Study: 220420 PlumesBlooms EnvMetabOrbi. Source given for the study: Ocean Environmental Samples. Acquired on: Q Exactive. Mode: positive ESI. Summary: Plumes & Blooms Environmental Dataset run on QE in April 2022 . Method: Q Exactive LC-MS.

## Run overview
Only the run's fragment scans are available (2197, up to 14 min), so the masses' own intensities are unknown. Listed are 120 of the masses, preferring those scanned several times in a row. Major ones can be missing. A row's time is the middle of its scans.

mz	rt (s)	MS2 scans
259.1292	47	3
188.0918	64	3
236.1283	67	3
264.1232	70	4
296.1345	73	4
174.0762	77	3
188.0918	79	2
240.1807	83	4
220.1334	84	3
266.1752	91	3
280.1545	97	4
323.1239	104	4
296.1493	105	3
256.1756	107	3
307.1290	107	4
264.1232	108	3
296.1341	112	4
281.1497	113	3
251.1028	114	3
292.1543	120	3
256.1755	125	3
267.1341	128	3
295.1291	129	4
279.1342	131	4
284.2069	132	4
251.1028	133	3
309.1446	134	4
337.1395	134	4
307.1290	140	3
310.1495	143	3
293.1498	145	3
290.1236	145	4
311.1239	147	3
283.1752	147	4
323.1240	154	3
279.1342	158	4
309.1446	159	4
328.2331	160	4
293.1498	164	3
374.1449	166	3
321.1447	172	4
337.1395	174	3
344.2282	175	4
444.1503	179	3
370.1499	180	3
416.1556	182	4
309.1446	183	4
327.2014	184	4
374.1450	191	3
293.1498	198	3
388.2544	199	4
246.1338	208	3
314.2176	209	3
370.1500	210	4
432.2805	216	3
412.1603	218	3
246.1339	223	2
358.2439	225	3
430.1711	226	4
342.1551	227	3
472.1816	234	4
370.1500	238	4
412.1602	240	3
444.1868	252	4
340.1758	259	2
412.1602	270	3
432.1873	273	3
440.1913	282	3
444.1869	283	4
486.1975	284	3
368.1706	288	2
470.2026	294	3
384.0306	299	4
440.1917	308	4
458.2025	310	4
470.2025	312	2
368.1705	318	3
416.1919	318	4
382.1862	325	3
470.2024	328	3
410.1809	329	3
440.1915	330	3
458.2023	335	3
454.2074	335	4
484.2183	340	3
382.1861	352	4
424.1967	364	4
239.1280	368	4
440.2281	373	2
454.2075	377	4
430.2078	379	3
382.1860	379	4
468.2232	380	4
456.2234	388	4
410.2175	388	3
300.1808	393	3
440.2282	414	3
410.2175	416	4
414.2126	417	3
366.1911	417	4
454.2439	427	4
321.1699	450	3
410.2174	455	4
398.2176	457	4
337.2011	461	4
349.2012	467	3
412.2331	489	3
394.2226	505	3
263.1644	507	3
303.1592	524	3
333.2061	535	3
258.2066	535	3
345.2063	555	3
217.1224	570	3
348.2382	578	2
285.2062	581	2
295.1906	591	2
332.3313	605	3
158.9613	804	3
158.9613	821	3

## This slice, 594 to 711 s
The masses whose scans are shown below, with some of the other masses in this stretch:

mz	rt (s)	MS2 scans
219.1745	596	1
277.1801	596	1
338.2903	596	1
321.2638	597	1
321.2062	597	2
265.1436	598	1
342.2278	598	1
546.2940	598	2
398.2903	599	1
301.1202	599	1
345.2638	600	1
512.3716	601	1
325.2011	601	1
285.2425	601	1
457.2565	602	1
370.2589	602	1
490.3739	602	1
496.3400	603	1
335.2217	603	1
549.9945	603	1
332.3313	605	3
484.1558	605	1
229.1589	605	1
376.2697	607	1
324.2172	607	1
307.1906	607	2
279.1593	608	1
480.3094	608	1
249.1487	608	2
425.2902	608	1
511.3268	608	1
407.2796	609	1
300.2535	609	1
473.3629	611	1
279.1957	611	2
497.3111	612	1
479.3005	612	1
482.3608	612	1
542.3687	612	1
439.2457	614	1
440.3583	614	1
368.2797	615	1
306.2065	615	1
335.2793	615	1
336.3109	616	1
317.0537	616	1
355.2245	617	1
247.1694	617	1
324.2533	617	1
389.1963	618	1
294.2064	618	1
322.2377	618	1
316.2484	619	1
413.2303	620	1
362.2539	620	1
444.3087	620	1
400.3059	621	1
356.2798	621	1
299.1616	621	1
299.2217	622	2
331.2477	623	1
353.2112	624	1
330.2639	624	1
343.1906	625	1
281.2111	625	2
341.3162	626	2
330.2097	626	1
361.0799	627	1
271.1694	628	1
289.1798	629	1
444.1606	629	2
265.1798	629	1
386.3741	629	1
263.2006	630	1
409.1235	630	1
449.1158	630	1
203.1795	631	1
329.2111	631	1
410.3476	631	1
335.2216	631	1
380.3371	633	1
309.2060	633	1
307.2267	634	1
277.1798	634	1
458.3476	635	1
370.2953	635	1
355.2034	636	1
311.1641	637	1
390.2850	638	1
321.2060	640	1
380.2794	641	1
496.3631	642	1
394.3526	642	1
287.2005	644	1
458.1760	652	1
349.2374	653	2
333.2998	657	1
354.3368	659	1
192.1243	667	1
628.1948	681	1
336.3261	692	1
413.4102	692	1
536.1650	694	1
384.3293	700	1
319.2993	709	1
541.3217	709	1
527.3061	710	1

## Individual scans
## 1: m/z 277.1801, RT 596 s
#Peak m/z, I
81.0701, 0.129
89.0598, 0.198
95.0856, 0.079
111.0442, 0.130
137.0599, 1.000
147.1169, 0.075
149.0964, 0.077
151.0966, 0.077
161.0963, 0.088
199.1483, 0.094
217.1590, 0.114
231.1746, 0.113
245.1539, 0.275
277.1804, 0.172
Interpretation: Ion formula C17H25O3+; adduct and structure open.
Peak assignments:
  81.0701: C6H9+ (loss of C11H16O3)
  95.0856: C7H11+ (loss of C10H14O3)
  111.0442: C6H7O2+ (loss of C11H18O)
  137.0599: C8H9O2+ (loss of C9H16O)
  147.1169: C11H15+ (loss of C6H10O3)
  149.0964: C10H13O+ (loss of C7H12O2)
  161.0963: C11H13O+ (loss of C6H12O2)
  199.1483: C15H19+ (loss of C2H6O3)
  217.1590: C15H21O+ (loss of C2H4O2)
  231.1746: C16H23O+ (loss of CH2O2)
  245.1539: C16H21O2+ (loss of CH4O)
  277.1804: C17H25O3+ precursor

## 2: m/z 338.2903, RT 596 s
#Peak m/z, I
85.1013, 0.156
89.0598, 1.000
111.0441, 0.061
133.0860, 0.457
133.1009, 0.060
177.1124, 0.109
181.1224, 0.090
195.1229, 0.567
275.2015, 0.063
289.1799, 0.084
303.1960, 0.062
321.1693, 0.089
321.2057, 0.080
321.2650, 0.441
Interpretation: Likely formula C17H36O5 ([M+NH4]+, ion C17H40NO5+). Likely class: Organooxygen compounds.
Chance of each structure for C17H36O5 [M+NH4]+:
  2-[2-[2-(2-nonoxyethoxy)ethoxy]ethoxy]ethanol, CCCCCCCCCOCCOCCOCCOCCO 0.34
  2-[2-[2-[2-(7-methyloctoxy)ethoxy]ethoxy]ethoxy]ethanol, CC(C)CCCCCCOCCOCCOCCOCCO 0.06
  not listed 0.60
Peak assignments:
  85.1013: C6H13+
  111.0441: C6H7O2+
  133.1009: C10H13+
  181.1224: C11H17O2+
  195.1229: C8H19O5+ (loss of C9H21N)

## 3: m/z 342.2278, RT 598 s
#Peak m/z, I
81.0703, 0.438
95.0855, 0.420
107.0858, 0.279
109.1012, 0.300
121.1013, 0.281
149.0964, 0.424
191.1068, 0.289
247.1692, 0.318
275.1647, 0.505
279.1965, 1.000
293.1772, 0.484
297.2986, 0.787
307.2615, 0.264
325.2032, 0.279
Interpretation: Likely formula C18H28O5 ([M+NH4]+, ion C18H32NO5+).
Peak assignments:
  81.0703: C6H9+
  95.0855: C7H11+
  107.0858: C8H11+
  109.1012: C8H13+
  121.1013: C9H13+
  149.0964: C10H13O+ (loss of C8H19NO4)
  247.1692: C16H23O2+
  275.1647: C17H23O3+
  279.1965: C17H27O3+ (loss of CH5NO2)

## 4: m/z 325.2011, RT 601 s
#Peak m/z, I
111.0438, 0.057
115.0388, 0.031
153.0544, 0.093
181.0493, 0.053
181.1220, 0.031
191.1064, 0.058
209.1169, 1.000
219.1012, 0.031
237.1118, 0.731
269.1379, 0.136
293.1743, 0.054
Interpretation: Comes out with scan 3, and the two masses fit one molecule, C18H28O5, as [M+NH4]+ there and [M+H]+ here. The ion is then C18H29O5+.
Peak assignments:
  111.0438: C6H7O2+
  153.0544: C8H9O3+ (loss of C10H20O2)
  181.0493: C9H9O4+ (loss of C9H20O)
  191.1064: C12H15O2+ (loss of C6H14O3)
  209.1169: C12H17O3+ (loss of C6H12O2)
  237.1118: C13H17O4+ (loss of C5H12O)
  269.1379: C14H21O5+ (loss of C4H8)
  293.1743: C17H25O4+ (loss of CH4O)

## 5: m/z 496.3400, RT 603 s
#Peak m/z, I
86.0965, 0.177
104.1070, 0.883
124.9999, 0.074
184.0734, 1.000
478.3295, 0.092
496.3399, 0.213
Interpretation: Lipid: LPC 16:0 (C24H50NO7P, [M+H]+).
Peak assignments:
  86.0965: C5H12N+
  104.1070: C5H14NO+
  124.9999: C2H6O4P+
  184.0734: C5H15NO4P+
  478.3295: C24H49NO6P+ (loss of H2O)
  496.3399: C24H51NO7P+ precursor

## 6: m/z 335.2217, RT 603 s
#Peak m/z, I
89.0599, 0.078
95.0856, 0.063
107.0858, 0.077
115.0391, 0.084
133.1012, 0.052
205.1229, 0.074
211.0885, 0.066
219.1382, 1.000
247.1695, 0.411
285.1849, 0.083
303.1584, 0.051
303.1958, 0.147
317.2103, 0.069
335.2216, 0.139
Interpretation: Likely formula C20H30O4 ([M+H]+, ion C20H31O4+).
Peak assignments:
  95.0856: C7H11+
  107.0858: C8H11+
  115.0391: C5H7O3+
  133.1012: C10H13+
  205.1229: C13H17O2+ (loss of C7H14O2)
  219.1382: C14H19O2+ (loss of C6H12O2)
  247.1695: C16H23O2+ (loss of C4H8O2)
  285.1849: C19H25O2+
  303.1958: C19H27O3+ (loss of CH4O)
  317.2103: C20H29O3+ (loss of H2O)
  335.2216: C20H31O4+ precursor

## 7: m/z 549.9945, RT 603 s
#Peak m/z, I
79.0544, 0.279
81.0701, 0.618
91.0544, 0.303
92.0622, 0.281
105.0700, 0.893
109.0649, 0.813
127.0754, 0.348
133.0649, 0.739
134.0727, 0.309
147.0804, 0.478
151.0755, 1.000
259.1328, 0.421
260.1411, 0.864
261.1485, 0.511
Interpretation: Fragments with one fitting formula: 151.0755 C9H11O2+, 127.0754 C7H11O2+, 109.0649 C7H9O+, 105.0700 C8H9+, 91.0544 C7H7+, 81.0701 C6H9+, 79.0544 C6H7+. Commonly read as 91.0544 (benzyl or tropylium), though other structures fit.

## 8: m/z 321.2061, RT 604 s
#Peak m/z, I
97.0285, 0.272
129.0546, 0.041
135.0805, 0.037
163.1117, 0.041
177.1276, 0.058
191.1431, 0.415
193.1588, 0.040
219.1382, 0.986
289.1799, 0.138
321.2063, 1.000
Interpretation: Likely formula C19H28O4 ([M+H]+, ion C19H29O4+).
Peak assignments:
  97.0285: C5H5O2+
  129.0546: C6H9O3+ (loss of C13H20O)
  163.1117: C11H15O+ (loss of C8H14O3)
  177.1276: C12H17O+ (loss of C7H12O3)
  191.1431: C13H19O+ (loss of C6H10O3)
  193.1588: C13H21O+ (loss of C6H8O3)
  219.1382: C14H19O2+ (loss of C5H10O2)
  289.1799: C18H25O3+ (loss of CH4O)
  321.2063: C19H29O4+ precursor

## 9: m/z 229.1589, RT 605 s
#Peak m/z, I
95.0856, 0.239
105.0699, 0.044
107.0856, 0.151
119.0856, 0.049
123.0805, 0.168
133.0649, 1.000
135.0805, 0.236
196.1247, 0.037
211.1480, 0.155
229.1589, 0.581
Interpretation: Ion formula C16H21O+; adduct and structure open.
Peak assignments:
  95.0856: C7H11+ (loss of C9H10O)
  105.0699: C8H9+ (loss of C8H12O)
  107.0856: C8H11+ (loss of C8H10O)
  119.0856: C9H11+ (loss of C7H10O)
  123.0805: C8H11O+ (loss of C8H10)
  133.0649: C9H9O+ (loss of C7H12)
  135.0805: C9H11O+ (loss of C7H10)
  211.1480: C16H19+ (loss of H2O)
  229.1589: C16H21O+ precursor

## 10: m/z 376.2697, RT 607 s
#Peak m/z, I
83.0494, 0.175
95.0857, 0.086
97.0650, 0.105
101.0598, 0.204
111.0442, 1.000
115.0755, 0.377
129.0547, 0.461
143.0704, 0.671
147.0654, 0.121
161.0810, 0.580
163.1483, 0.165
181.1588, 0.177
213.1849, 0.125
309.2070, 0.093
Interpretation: Ion formula C19H38NO6+; adduct and structure open. Likely class: Fatty Acyls.
Peak assignments:
  83.0494: C5H7O+
  95.0857: C7H11+
  97.0650: C6H9O+
  101.0598: C5H9O2+
  111.0442: C6H7O2+
  115.0755: C6H11O2+
  129.0547: C6H9O3+
  143.0704: C7H11O3+
  147.0654: C6H11O4+
  161.0810: C7H13O4+
  163.1483: C12H19+
  181.1588: C12H21O+ (loss of C7H17NO5)
  213.1849: C13H25O2+ (loss of C6H13NO4)
  309.2070: C18H29O4+

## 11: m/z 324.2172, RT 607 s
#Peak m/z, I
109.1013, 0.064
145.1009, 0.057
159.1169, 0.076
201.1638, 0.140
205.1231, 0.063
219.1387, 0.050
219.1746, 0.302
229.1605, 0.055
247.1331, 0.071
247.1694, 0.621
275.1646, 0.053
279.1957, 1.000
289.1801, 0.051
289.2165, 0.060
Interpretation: Ion formula C18H30NO4+; adduct and structure open.
Peak assignments:
  109.1013: C8H13+
  145.1009: C11H13+ (loss of C7H17NO4)
  159.1169: C12H15+ (loss of C6H15NO4)
  201.1638: C15H21+ (loss of C3H9NO4)
  205.1231: C13H17O2+ (loss of C5H13NO2)
  219.1387: C14H19O2+ (loss of C4H11NO2)
  219.1746: C15H23O+ (loss of C3H7NO3)
  247.1331: C15H19O3+
  247.1694: C16H23O2+ (loss of C2H7NO2)
  275.1646: C17H23O3+
  279.1957: C17H27O3+ (loss of CH3NO)
  289.1801: C18H25O3+ (loss of H2O + NH3)

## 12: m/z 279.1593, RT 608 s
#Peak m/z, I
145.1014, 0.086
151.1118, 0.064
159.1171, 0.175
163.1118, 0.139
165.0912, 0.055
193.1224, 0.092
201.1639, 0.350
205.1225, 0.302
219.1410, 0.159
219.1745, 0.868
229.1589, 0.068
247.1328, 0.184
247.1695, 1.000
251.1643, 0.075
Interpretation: Likely formula C16H22O4 ([M+H]+, ion C16H23O4+).
Peak assignments:
  145.1014: C11H13+ (loss of C5H10O4)
  151.1118: C10H15O+ (loss of C6H8O3)
  159.1171: C12H15+ (loss of C4H8O4)
  163.1118: C11H15O+ (loss of C5H8O3)
  165.0912: C10H13O2+ (loss of C6H10O2)
  193.1224: C12H17O2+ (loss of C4H6O2)
  201.1639: C15H21+ (loss of CH2O4)
  205.1225: C13H17O2+ (loss of C3H6O2)
  247.1328: C15H19O3+ (loss of CH4O)
  251.1643: C15H23O3+ (loss of CO)

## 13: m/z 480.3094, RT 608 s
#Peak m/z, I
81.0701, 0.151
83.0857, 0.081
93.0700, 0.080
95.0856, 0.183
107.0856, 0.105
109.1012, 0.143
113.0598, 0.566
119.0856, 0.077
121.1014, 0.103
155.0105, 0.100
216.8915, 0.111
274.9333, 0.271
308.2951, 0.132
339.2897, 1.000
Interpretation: lysophosphatidylethanolamine; LPE 18:1; C23H46NO7P; [M+H]+.
Peak assignments:
  81.0701: C6H9+
  83.0857: C6H11+
  93.0700: C7H9+
  95.0856: C7H11+
  107.0856: C8H11+
  109.1012: C8H13+
  113.0598: C6H9O2+
  119.0856: C9H11+
  121.1014: C9H13+
  155.0105: C3H8O5P+
  308.2951: C20H38NO+ (loss of C3H9O6P)
  339.2897: C21H39O3+ (loss of C2H8NO4P)

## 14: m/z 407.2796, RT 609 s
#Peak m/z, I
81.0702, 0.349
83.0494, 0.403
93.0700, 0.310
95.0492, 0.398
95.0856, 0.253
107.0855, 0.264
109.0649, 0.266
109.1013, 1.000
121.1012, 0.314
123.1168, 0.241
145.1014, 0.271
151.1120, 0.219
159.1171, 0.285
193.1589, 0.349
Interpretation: Ion formula C24H39O5+; adduct and structure open.
Peak assignments:
  81.0702: C6H9+
  83.0494: C5H7O+
  93.0700: C7H9+
  95.0492: C6H7O+
  95.0856: C7H11+
  107.0855: C8H11+
  109.0649: C7H9O+
  109.1013: C8H13+
  121.1012: C9H13+
  123.1168: C9H15+
  145.1014: C11H13+
  151.1120: C10H15O+
  159.1171: C12H15+
  193.1589: C13H21O+

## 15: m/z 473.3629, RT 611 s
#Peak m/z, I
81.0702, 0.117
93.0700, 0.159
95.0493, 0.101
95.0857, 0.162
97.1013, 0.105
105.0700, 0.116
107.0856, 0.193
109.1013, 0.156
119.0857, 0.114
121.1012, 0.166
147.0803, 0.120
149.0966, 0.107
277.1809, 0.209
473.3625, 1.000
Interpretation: Ion formula C30H49O4+; adduct and structure open.
Peak assignments:
  81.0702: C6H9+
  93.0700: C7H9+
  95.0493: C6H7O+
  95.0857: C7H11+
  97.1013: C7H13+
  105.0700: C8H9+
  107.0856: C8H11+
  109.1013: C8H13+
  119.0857: C9H11+
  121.1012: C9H13+
  147.0803: C10H11O+
  149.0966: C10H13O+
  277.1809: C17H25O3+ (loss of C13H24O)
  473.3625: C30H49O4+ precursor

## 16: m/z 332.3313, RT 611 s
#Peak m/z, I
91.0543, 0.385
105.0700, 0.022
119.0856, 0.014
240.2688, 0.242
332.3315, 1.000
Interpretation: Ion formula C23H42N+; adduct and structure open.
Peak assignments:
  91.0543: C7H7+
  105.0700: C8H9+
  240.2688: C16H34N+ (loss of C7H8)
  332.3315: C23H42N+ precursor

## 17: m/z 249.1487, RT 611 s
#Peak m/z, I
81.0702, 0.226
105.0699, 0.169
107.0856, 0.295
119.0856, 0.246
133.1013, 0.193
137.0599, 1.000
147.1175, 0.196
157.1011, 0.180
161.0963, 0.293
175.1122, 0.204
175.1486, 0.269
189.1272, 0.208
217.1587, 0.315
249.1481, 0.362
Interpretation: Level 3: related to the [M+H]+ ion of 1,7,7-Trimethyl-1,2,3,3a,5a,6,7,8-Octahydrocyclopenta[c]pentalene-4-Carboxylic Acid, CC1CCC2C(C(=O)O)=CC3CC(C)(C)CC132, with +O -H2 (+13.9793 Da). So [M+H]+ of C15H20O3. The link is tentative.
Peak assignments:
  81.0702: C6H9+ (loss of C9H12O3)
  105.0699: C8H9+ (loss of C7H12O3)
  107.0856: C8H11+ (loss of C7H10O3)
  119.0856: C9H11+ (loss of C6H10O3)
  133.1013: C10H13+ (loss of C5H8O3)
  137.0599: C8H9O2+ (loss of C7H12O)
  147.1175: C11H15+ (loss of C4H6O3)
  157.1011: C12H13+ (loss of C3H8O3)
  161.0963: C11H13O+ (loss of C4H8O2)
  175.1122: C12H15O+ (loss of C3H6O2)
  175.1486: C13H19+ (loss of C2H2O3)
  189.1272: C13H17O+ (loss of C2H4O2)
  249.1481: C15H21O3+ precursor

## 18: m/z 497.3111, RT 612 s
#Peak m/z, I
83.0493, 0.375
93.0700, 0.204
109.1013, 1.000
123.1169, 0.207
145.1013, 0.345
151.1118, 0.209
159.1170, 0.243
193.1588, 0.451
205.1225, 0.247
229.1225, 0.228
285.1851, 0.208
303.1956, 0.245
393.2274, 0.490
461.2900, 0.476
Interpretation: Ion formula C27H45O8+; adduct and structure open.
Peak assignments:
  83.0493: C5H7O+
  93.0700: C7H9+
  109.1013: C8H13+
  123.1169: C9H15+
  145.1013: C11H13+
  151.1118: C10H15O+
  159.1170: C12H15+
  193.1588: C13H21O+
  205.1225: C13H17O2+
  229.1225: C15H17O2+
  303.1956: C19H27O3+ (loss of C8H18O5)
  393.2274: C22H33O6+ (loss of C5H12O2)
  461.2900: C27H41O6+ (loss of 2 H2O)

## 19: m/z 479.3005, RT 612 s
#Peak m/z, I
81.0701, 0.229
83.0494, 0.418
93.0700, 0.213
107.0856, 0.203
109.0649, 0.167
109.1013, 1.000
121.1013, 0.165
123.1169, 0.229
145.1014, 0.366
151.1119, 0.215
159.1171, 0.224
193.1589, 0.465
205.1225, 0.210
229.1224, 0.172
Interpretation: Ion formula C27H43O7+; adduct and structure open.
Peak assignments:
  81.0701: C6H9+
  83.0494: C5H7O+
  93.0700: C7H9+
  107.0856: C8H11+
  109.0649: C7H9O+
  109.1013: C8H13+
  121.1013: C9H13+
  123.1169: C9H15+
  145.1014: C11H13+
  151.1119: C10H15O+
  159.1171: C12H15+
  193.1589: C13H21O+
  205.1225: C13H17O2+
  229.1224: C15H17O2+

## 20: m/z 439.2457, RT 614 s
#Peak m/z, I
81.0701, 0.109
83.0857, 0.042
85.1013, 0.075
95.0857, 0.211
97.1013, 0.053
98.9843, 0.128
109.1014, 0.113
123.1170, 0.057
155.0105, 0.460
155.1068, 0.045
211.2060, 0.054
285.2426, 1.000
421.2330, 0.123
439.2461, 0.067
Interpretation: Ion formula C20H40O8P+; adduct and structure open.
Peak assignments:
  81.0701: C6H9+
  83.0857: C6H11+
  85.1013: C6H13+
  95.0857: C7H11+
  97.1013: C7H13+
  98.9843: H4O4P+
  109.1014: C8H13+
  123.1170: C9H15+
  155.0105: C3H8O5P+
  155.1068: C9H15O2+
  211.2060: C14H27O+
  285.2426: C17H33O3+ (loss of C3H7O5P)
  439.2461: C20H40O8P+ precursor

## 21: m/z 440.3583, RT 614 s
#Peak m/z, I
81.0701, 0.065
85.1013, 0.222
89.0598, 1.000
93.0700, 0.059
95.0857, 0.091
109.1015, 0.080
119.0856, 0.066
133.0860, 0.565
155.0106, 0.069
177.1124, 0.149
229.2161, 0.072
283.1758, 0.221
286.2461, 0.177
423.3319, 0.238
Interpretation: Likely formula C22H46O7 ([M+NH4]+, ion C22H50NO7+).
Chance of each structure for C22H46O7 [M+NH4]+:
  CCCCCCCCCCOCCOCCOCCOCCOCCOCCO 0.44
  CC(C)CCCCCCCOCCOCCOCCOCCOCCOCCO 0.05
  not listed 0.51
Peak assignments:
  81.0701: C6H9+
  85.1013: C6H13+
  89.0598: C4H9O2+
  93.0700: C7H9+
  95.0857: C7H11+
  109.1015: C8H13+
  119.0856: C9H11+
  133.0860: C6H13O3+
  177.1124: C8H17O4+
  229.2161: C14H29O2+
  283.1758: C12H27O7+ (loss of C10H23N)
  423.3319: C22H47O7+ (loss of NH3)

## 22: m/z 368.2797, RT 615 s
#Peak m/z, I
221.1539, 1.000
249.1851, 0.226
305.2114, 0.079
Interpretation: Ion formula C21H38NO4+; adduct and structure open.
Peak assignments:
  221.1539: C14H21O2+ (loss of C7H17NO2)
  249.1851: C16H25O2+ (loss of C5H13NO2)
  305.2114: C19H29O3+

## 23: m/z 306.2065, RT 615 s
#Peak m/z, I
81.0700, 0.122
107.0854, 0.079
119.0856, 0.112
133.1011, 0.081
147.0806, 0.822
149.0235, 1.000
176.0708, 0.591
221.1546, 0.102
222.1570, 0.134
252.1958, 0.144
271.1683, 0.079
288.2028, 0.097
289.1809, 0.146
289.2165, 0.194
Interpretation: Ion formula C18H28NO3+; adduct and structure open.
Peak assignments:
  81.0700: C6H9+
  107.0854: C8H11+ (loss of C10H17NO3)
  119.0856: C9H11+ (loss of C9H17NO3)
  133.1011: C10H13+ (loss of C8H15NO3)
  147.0806: C10H11O+ (loss of C8H17NO2)
  149.0235: C8H5O3+ (loss of C10H23N)
  176.0708: C10H10NO2+ (loss of C8H18O)
  221.1546: C14H21O2+ (loss of C4H7NO)
  252.1958: C15H26NO2+ (loss of C3H2O)
  289.1809: C18H25O3+ (loss of NH3)

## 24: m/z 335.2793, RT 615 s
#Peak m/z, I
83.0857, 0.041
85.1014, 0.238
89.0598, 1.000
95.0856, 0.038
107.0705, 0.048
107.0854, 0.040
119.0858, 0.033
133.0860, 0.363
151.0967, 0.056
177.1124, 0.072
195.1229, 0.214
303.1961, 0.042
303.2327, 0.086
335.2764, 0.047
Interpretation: Likely formula C18H38O5 ([M+H]+, ion C18H39O5+). Likely class: Organooxygen compounds.
Peak assignments:
  83.0857: C6H11+
  85.1014: C6H13+
  107.0705: C4H11O3+
  151.0967: C6H15O4+ (loss of C12H24O)
  195.1229: C8H19O5+ (loss of C10H20)
  335.2764: C18H39O5+ precursor

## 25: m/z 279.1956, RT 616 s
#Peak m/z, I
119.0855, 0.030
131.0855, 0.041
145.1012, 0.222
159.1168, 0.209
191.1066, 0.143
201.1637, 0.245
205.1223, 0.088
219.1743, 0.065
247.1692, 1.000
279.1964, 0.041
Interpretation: Ion formula C17H27O3+; adduct and structure open.
Peak assignments:
  131.0855: C10H11+ (loss of C7H16O3)
  145.1012: C11H13+ (loss of C6H14O3)
  159.1168: C12H15+ (loss of C5H12O3)
  191.1066: C12H15O2+ (loss of C5H12O)
  201.1637: C15H21+ (loss of C2H6O3)
  205.1223: C13H17O2+ (loss of C4H10O)
  219.1743: C15H23O+ (loss of C2H4O2)
  247.1692: C16H23O2+ (loss of CH4O)
  279.1964: C17H27O3+ precursor

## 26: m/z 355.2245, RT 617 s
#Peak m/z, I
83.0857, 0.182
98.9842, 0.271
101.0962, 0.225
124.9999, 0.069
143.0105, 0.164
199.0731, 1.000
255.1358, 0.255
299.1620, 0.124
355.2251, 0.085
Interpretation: Likely formula C16H35O6P ([M+H]+, ion C16H36O6P+).
Chance of each structure for C16H35O6P [M+H]+:
  CCCCOCCOP(=O)(OCCCC)OCCOCCCC (in silico) 0.22
  not listed 0.78
Peak assignments:
  83.0857: C6H11+
  98.9842: H4O4P+
  101.0962: C6H13O+
  124.9999: C2H6O4P+
  143.0105: C2H8O5P+
  199.0731: C6H16O5P+ (loss of C10H20O)
  255.1358: C10H24O5P+ (loss of C6H12O)
  299.1620: C12H28O6P+ (loss of C4H8)
  355.2251: C16H36O6P+ precursor

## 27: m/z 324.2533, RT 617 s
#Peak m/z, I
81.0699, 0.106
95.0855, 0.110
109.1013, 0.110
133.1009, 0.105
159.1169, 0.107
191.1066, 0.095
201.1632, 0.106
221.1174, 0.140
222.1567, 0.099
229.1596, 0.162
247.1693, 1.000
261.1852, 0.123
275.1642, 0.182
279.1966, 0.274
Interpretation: Ion formula C19H34NO3+; adduct and structure open.
Peak assignments:
  81.0699: C6H9+
  95.0855: C7H11+
  109.1013: C8H13+
  133.1009: C10H13+ (loss of C9H21NO3)
  159.1169: C12H15+
  229.1596: C16H21O+
  247.1693: C16H23O2+
  261.1852: C17H25O2+

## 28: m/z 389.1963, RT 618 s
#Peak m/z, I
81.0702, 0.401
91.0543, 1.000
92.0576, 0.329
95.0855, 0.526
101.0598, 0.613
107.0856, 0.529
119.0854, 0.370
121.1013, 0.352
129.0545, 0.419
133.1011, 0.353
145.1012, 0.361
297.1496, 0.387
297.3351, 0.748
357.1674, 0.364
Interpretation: Ion formula C22H29O6+; adduct and structure open.
Peak assignments:
  81.0702: C6H9+
  91.0543: C7H7+
  95.0855: C7H11+
  101.0598: C5H9O2+
  107.0856: C8H11+
  119.0854: C9H11+
  121.1013: C9H13+
  129.0545: C6H9O3+
  133.1011: C10H13+
  145.1012: C11H13+
  297.1496: C19H21O3+ (loss of C3H8O3)

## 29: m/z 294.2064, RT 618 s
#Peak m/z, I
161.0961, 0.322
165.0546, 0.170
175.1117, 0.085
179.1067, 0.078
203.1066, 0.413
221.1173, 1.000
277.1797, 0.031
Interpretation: Ion formula C17H28NO3+; adduct and structure open. Likely class: Benzene and substituted derivatives.
Peak assignments:
  161.0961: C11H13O+ (loss of C6H15NO2)
  165.0546: C9H9O3+ (loss of C8H19N)
  175.1117: C12H15O+ (loss of C5H13NO2)
  179.1067: C11H15O2+ (loss of C6H13NO)
  221.1173: C13H17O3+ (loss of C4H11N)

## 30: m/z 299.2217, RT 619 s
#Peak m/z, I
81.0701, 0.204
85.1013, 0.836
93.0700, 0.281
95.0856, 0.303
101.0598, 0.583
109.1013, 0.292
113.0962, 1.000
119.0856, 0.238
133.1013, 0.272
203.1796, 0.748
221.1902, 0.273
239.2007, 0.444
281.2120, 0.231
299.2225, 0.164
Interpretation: Ion formula C17H31O4+; adduct and structure open.
Peak assignments:
  81.0701: C6H9+
  85.1013: C6H13+
  93.0700: C7H9+
  95.0856: C7H11+
  101.0598: C5H9O2+ (loss of C12H22O2)
  109.1013: C8H13+ (loss of C9H18O4)
  113.0962: C7H13O+ (loss of C10H18O3)
  119.0856: C9H11+
  133.1013: C10H13+
  203.1796: C15H23+
  221.1902: C15H25O+ (loss of C2H6O3)
  239.2007: C15H27O2+ (loss of C2H4O2)
  281.2120: C17H29O3+ (loss of H2O)
  299.2225: C17H31O4+ precursor

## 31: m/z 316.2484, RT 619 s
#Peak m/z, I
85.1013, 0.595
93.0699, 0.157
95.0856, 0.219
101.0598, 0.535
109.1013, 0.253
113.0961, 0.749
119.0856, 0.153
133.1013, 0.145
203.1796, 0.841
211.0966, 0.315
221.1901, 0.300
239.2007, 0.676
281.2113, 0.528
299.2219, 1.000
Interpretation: Ion formula C17H34NO4+; adduct and structure open.
Peak assignments:
  85.1013: C6H13+
  93.0699: C7H9+
  95.0856: C7H11+
  101.0598: C5H9O2+
  109.1013: C8H13+
  113.0961: C7H13O+
  119.0856: C9H11+
  133.1013: C10H13+
  203.1796: C15H23+
  221.1901: C15H25O+
  239.2007: C15H27O2+ (loss of C2H7NO2)
  281.2113: C17H29O3+ (loss of H2O + NH3)
  299.2219: C17H31O4+ (loss of NH3)

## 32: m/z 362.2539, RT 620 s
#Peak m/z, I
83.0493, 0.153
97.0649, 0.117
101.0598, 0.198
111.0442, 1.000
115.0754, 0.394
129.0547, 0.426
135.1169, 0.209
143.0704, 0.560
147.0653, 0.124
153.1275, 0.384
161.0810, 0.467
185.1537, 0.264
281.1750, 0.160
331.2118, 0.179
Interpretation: Ion formula C18H36NO6+; adduct and structure open. Likely class: Fatty Acyls.
Peak assignments:
  83.0493: C5H7O+
  97.0649: C6H9O+
  101.0598: C5H9O2+
  111.0442: C6H7O2+
  115.0754: C6H11O2+
  129.0547: C6H9O3+
  135.1169: C10H15+
  143.0704: C7H11O3+
  147.0653: C6H11O4+
  153.1275: C10H17O+
  161.0810: C7H13O4+
  185.1537: C11H21O2+ (loss of C7H15NO4)
  281.1750: C16H25O4+
  331.2118: C17H31O6+ (loss of CH5N)

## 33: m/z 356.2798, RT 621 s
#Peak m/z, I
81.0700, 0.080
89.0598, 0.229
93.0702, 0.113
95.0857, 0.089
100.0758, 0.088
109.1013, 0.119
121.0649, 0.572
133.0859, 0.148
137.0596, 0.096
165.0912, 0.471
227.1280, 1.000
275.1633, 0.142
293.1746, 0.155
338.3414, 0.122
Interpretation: Likely formula C20H34O4 ([M+NH4]+, ion C20H38NO4+).
Chance of each structure for C20H34O4 [M+NH4]+:
  CC(C)(C)CC(C)(C)c1ccc(OCCOCCOCCO)cc1 0.49
  not listed 0.51
Peak assignments:
  81.0700: C6H9+
  93.0702: C7H9+
  95.0857: C7H11+
  109.1013: C8H13+
  121.0649: C8H9O+
  137.0596: C8H9O2+
  165.0912: C10H13O2+
  227.1280: C12H19O4+ (loss of C8H19N)

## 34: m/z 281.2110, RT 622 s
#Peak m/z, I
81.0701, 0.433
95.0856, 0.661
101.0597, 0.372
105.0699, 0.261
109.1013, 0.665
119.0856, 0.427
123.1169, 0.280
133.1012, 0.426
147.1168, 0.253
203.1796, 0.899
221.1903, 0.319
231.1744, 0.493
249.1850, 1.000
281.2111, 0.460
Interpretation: Ion formula C17H29O3+; adduct and structure open.
Peak assignments:
  81.0701: C6H9+
  95.0856: C7H11+ (loss of C10H18O3)
  101.0597: C5H9O2+ (loss of C12H20O)
  105.0699: C8H9+ (loss of C9H20O3)
  109.1013: C8H13+ (loss of C9H16O3)
  119.0856: C9H11+ (loss of C8H18O3)
  123.1169: C9H15+ (loss of C8H14O3)
  133.1012: C10H13+ (loss of C7H16O3)
  147.1168: C11H15+ (loss of C6H14O3)
  203.1796: C15H23+ (loss of C2H6O3)
  221.1903: C15H25O+ (loss of C2H4O2)
  231.1744: C16H23O+
  249.1850: C16H25O2+ (loss of CH4O)
  281.2111: C17H29O3+ precursor

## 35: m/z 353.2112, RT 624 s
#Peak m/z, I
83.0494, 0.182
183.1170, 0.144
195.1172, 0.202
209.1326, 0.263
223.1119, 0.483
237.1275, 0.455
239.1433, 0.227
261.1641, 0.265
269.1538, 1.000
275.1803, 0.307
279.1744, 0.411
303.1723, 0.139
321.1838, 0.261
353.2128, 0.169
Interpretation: Ion formula C23H29O3+; adduct and structure open.
Peak assignments:
  83.0494: C5H7O+
  183.1170: C14H15+ (loss of C9H14O3)
  195.1172: C15H15+ (loss of C8H14O3)
  209.1326: C16H17+ (loss of C7H12O3)
  223.1119: C16H15O+ (loss of C7H14O2)
  237.1275: C17H17O+ (loss of C6H12O2)
  239.1433: C17H19O+ (loss of C6H10O2)
  261.1641: C20H21+ (loss of C3H8O3)
  269.1538: C18H21O2+ (loss of C5H8O)
  275.1803: C21H23+ (loss of C2H6O3)
  279.1744: C20H23O+ (loss of C3H6O2)
  353.2128: C23H29O3+ precursor

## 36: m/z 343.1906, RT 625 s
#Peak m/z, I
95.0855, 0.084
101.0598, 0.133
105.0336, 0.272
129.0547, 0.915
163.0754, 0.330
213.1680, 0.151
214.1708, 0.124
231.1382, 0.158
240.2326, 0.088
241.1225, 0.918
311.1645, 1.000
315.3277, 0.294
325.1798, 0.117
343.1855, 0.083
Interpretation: Ion formula C21H27O4+; adduct and structure open.
Peak assignments:
  95.0855: C7H11+
  101.0598: C5H9O2+
  105.0336: C7H5O+
  129.0547: C6H9O3+
  163.0754: C10H11O2+ (loss of C11H16O2)
  214.1708: C16H22+•
  231.1382: C15H19O2+ (loss of C6H8O2)
  241.1225: C16H17O2+ (loss of C5H10O2)
  311.1645: C20H23O3+ (loss of CH4O)
  325.1798: C21H25O3+ (loss of H2O)

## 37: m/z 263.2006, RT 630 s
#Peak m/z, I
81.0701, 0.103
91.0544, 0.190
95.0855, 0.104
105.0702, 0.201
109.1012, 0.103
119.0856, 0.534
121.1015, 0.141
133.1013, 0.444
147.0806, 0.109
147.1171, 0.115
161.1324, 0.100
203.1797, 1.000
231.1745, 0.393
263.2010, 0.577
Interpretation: Ion formula C17H27O2+; adduct and structure open.
Peak assignments:
  81.0701: C6H9+ (loss of C11H18O2)
  91.0544: C7H7+ (loss of C10H20O2)
  95.0855: C7H11+ (loss of C10H16O2)
  105.0702: C8H9+ (loss of C9H18O2)
  109.1012: C8H13+ (loss of C9H14O2)
  119.0856: C9H11+ (loss of C8H16O2)
  121.1015: C9H13+ (loss of C8H14O2)
  133.1013: C10H13+ (loss of C7H14O2)
  147.0806: C10H11O+ (loss of C7H16O)
  147.1171: C11H15+ (loss of C6H12O2)
  161.1324: C12H17+ (loss of C5H10O2)
  203.1797: C15H23+ (loss of C2H4O2)
  231.1745: C16H23O+ (loss of CH4O)
  263.2010: C17H27O2+ precursor

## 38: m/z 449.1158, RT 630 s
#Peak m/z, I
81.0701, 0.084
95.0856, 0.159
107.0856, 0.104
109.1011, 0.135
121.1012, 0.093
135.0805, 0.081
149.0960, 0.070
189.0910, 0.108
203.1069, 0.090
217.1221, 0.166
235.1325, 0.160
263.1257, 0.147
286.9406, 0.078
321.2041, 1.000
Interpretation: Fragments with one fitting formula: 149.0960 C10H13O+, 135.0805 C9H11O+, 121.1012 C9H13+, 109.1011 C8H13+, 107.0856 C8H11+, 95.0856 C7H11+, 81.0701 C6H9+.

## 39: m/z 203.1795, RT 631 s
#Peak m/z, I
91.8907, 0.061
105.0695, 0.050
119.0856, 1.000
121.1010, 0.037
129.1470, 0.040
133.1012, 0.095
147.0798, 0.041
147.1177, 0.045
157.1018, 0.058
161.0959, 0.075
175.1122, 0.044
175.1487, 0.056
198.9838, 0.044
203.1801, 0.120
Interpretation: Ion formula C15H23+; adduct and structure open.
Peak assignments:
  105.0695: C8H9+ (loss of C7H14)
  119.0856: C9H11+ (loss of C6H12)
  133.1012: C10H13+ (loss of C5H10)
  147.1177: C11H15+ (loss of C4H8)
  175.1487: C13H19+ (loss of C2H4)
  203.1801: C15H23+ precursor

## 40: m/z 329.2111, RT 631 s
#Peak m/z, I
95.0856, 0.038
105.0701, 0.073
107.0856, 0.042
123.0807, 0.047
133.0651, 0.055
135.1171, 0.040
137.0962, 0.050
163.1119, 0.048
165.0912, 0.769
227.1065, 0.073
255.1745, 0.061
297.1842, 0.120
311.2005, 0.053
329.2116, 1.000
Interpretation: Ion formula C21H29O3+; adduct and structure open.
Peak assignments:
  95.0856: C7H11+
  105.0701: C8H9+
  107.0856: C8H11+
  123.0807: C8H11O+
  133.0651: C9H9O+ (loss of C12H20O2)
  135.1171: C10H15+ (loss of C11H14O3)
  137.0962: C9H13O+ (loss of C12H16O2)
  163.1119: C11H15O+ (loss of C10H14O2)
  165.0912: C10H13O2+ (loss of C11H16O)
  227.1065: C15H15O2+ (loss of C6H14O)
  255.1745: C18H23O+ (loss of C3H6O2)
  297.1842: C20H25O2+ (loss of CH4O)
  311.2005: C21H27O2+ (loss of H2O)
  329.2116: C21H29O3+ precursor

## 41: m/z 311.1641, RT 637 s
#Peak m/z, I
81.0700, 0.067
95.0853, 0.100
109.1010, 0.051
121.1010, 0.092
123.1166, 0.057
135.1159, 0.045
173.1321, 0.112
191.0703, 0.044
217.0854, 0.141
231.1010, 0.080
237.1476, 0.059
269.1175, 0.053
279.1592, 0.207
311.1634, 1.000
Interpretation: Ion formula C20H23O3+; adduct and structure open. A better scan would help confirm this.
Peak assignments:
  81.0700: C6H9+
  95.0853: C7H11+
  109.1010: C8H13+
  121.1010: C9H13+ (loss of C11H10O3)
  123.1166: C9H15+ (loss of C11H8O3)
  135.1159: C10H15+ (loss of C10H8O3)
  173.1321: C13H17+ (loss of C7H6O3)
  191.0703: C11H11O3+ (loss of C9H12)
  217.0854: C13H13O3+ (loss of C7H10)
  231.1010: C14H15O3+ (loss of C6H8)
  269.1175: C17H17O3+ (loss of C3H6)
  311.1634: C20H23O3+ precursor

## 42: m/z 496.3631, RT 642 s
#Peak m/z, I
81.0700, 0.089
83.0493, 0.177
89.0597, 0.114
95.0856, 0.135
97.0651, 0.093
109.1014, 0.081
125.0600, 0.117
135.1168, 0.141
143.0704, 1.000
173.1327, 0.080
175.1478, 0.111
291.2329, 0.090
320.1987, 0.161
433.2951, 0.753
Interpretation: Likely formula C28H46O6 ([M+NH4]+, ion C28H50NO6+).
Peak assignments:
  81.0700: C6H9+
  83.0493: C5H7O+
  95.0856: C7H11+
  97.0651: C6H9O+
  109.1014: C8H13+
  125.0600: C7H9O2+
  135.1168: C10H15+
  143.0704: C7H11O3+
  173.1327: C13H17+
  175.1478: C13H19+
  291.2329: C19H31O2+
  320.1987: C19H28O4+•
  433.2951: C26H41O5+

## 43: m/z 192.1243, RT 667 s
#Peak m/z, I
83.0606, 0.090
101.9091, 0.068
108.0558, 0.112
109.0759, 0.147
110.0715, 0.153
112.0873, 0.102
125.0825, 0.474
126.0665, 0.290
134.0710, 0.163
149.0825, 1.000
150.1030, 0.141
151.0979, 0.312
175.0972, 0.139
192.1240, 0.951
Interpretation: Ion formula C9H14N5+; adduct and structure open.
Peak assignments:
  83.0606: C4H7N2+ (loss of C5H7N3)
  108.0558: C5H6N3+ (loss of C4H8N2)
  109.0759: C6H9N2+ (loss of C3H5N3)
  110.0715: C5H8N3+ (loss of C4H6N2)
  112.0873: C5H10N3+ (loss of C4H4N2)
  125.0825: C5H9N4+ (loss of C4H5N)
  134.0710: C7H8N3+ (loss of C2H6N2)
  149.0825: C7H9N4+ (loss of C2H5N)
  150.1030: C8H12N3+ (loss of CH2N2)
  151.0979: C7H11N4+ (loss of C2H3N)
  175.0972: C9H11N4+ (loss of NH3)
  192.1240: C9H14N5+ precursor

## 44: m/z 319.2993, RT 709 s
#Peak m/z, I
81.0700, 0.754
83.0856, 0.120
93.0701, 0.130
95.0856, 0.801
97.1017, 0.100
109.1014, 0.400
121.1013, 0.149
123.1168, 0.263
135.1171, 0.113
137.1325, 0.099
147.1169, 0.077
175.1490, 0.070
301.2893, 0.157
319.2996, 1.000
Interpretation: Ion formula C22H39O+; adduct and structure open. Likely class: Fatty Acyls.
Peak assignments:
  81.0700: C6H9+
  83.0856: C6H11+
  93.0701: C7H9+
  95.0856: C7H11+
  97.1017: C7H13+
  109.1014: C8H13+
  121.1013: C9H13+ (loss of C13H26O)
  123.1168: C9H15+ (loss of C13H24O)
  135.1171: C10H15+ (loss of C12H24O)
  137.1325: C10H17+ (loss of C12H22O)
  147.1169: C11H15+ (loss of C11H24O)
  175.1490: C13H19+ (loss of C9H20O)
  301.2893: C22H37+ (loss of H2O)
  319.2996: C22H39O+ precursor

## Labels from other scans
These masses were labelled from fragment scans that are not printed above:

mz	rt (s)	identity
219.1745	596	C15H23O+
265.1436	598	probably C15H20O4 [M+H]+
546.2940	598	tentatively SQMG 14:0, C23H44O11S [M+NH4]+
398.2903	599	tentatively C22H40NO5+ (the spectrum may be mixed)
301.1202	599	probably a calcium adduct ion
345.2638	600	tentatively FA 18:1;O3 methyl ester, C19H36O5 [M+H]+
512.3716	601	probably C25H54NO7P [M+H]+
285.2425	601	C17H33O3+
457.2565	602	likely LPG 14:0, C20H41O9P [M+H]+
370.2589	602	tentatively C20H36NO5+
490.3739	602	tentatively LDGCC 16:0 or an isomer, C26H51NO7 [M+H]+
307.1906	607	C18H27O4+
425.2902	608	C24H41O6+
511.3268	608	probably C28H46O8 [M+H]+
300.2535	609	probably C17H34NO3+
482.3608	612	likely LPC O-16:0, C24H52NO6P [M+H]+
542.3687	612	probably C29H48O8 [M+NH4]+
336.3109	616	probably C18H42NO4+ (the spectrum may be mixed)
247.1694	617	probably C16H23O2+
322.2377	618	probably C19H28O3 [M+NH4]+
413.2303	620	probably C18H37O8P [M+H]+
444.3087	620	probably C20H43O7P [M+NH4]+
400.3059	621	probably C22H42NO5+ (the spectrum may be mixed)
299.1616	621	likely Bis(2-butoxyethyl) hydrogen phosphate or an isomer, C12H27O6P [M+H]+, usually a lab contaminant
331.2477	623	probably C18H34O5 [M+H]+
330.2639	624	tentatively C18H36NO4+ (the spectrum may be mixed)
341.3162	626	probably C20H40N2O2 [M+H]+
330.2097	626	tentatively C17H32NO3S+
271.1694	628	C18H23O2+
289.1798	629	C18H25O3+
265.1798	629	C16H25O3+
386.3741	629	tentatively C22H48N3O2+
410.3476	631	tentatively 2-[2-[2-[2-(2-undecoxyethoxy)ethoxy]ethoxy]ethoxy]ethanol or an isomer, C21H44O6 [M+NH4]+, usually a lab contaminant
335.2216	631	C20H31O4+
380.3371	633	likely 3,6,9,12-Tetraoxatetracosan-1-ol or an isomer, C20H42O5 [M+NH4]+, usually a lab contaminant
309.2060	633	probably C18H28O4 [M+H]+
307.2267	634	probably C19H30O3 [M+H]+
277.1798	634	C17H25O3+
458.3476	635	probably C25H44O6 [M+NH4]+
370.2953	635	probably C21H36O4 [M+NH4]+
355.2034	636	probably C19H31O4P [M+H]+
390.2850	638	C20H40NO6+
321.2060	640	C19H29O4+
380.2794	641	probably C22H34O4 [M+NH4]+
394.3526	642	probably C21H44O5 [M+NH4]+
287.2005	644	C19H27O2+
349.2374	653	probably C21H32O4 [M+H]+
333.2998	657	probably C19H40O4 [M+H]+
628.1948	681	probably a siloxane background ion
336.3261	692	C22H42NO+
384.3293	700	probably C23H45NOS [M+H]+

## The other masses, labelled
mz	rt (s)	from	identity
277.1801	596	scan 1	C17H25O3+
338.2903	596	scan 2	probably C17H36O5 [M+NH4]+
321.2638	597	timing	probably [M+H]+ of the molecule that gives 338.2903 (C17H36O5)
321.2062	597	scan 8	probably C19H28O4 [M+H]+
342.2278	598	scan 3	probably C18H28O5 [M+NH4]+
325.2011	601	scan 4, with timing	probably [M+H]+ of the molecule that gives 342.2278 (C18H28O5)
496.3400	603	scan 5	LPC 16:0, C24H50NO7P [M+H]+
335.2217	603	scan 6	probably C20H30O4 [M+H]+
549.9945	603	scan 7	unknown
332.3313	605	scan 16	C23H42N+
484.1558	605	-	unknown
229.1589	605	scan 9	C16H21O+
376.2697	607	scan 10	C19H38NO6+
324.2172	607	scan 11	C18H30NO4+
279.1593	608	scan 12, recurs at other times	probably C16H22O4 [M+H]+ (perhaps background, or a peak's tail)
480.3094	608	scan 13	LPE 18:1, C23H46NO7P [M+H]+
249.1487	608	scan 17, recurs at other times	probably C15H20O3 [M+H]+ (perhaps background, or a peak's tail)
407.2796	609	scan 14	C24H39O5+
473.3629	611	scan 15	C30H49O4+
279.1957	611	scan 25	C17H27O3+
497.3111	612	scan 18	C27H45O8+
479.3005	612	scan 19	C27H43O7+
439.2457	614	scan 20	C20H40O8P+
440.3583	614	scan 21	probably C22H46O7 [M+NH4]+
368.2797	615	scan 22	C21H38NO4+
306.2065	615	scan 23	C18H28NO3+
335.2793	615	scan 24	probably C18H38O5 [M+H]+
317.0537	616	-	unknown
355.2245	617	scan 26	probably C16H35O6P [M+H]+
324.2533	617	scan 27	C19H34NO3+
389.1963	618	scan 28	C22H29O6+
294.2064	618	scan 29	C17H28NO3+
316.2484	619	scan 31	C17H34NO4+
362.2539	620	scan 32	C18H36NO6+
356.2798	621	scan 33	probably C20H34O4 [M+NH4]+
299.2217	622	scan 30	C17H31O4+
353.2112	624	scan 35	C23H29O3+
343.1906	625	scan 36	C21H27O4+
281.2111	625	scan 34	C17H29O3+
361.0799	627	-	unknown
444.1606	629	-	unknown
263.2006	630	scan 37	C17H27O2+
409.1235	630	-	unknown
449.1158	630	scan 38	unknown
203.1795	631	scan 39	C15H23+
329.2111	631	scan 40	C21H29O3+
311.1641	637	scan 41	probably C20H23O3+
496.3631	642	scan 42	probably C28H46O6 [M+NH4]+
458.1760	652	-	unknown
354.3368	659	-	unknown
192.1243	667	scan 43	C9H14N5+
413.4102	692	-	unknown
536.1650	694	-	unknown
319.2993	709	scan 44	C22H39O+
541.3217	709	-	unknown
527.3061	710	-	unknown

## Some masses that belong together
- At 596 s, 2 masses probably come from one molecule, C17H36O5: 338.2903 [M+NH4]+ and 321.2638 [M+H]+.
- At 598 s, 2 masses probably come from one molecule, C18H28O5: 342.2278 [M+NH4]+ and 325.2011 [M+H]+.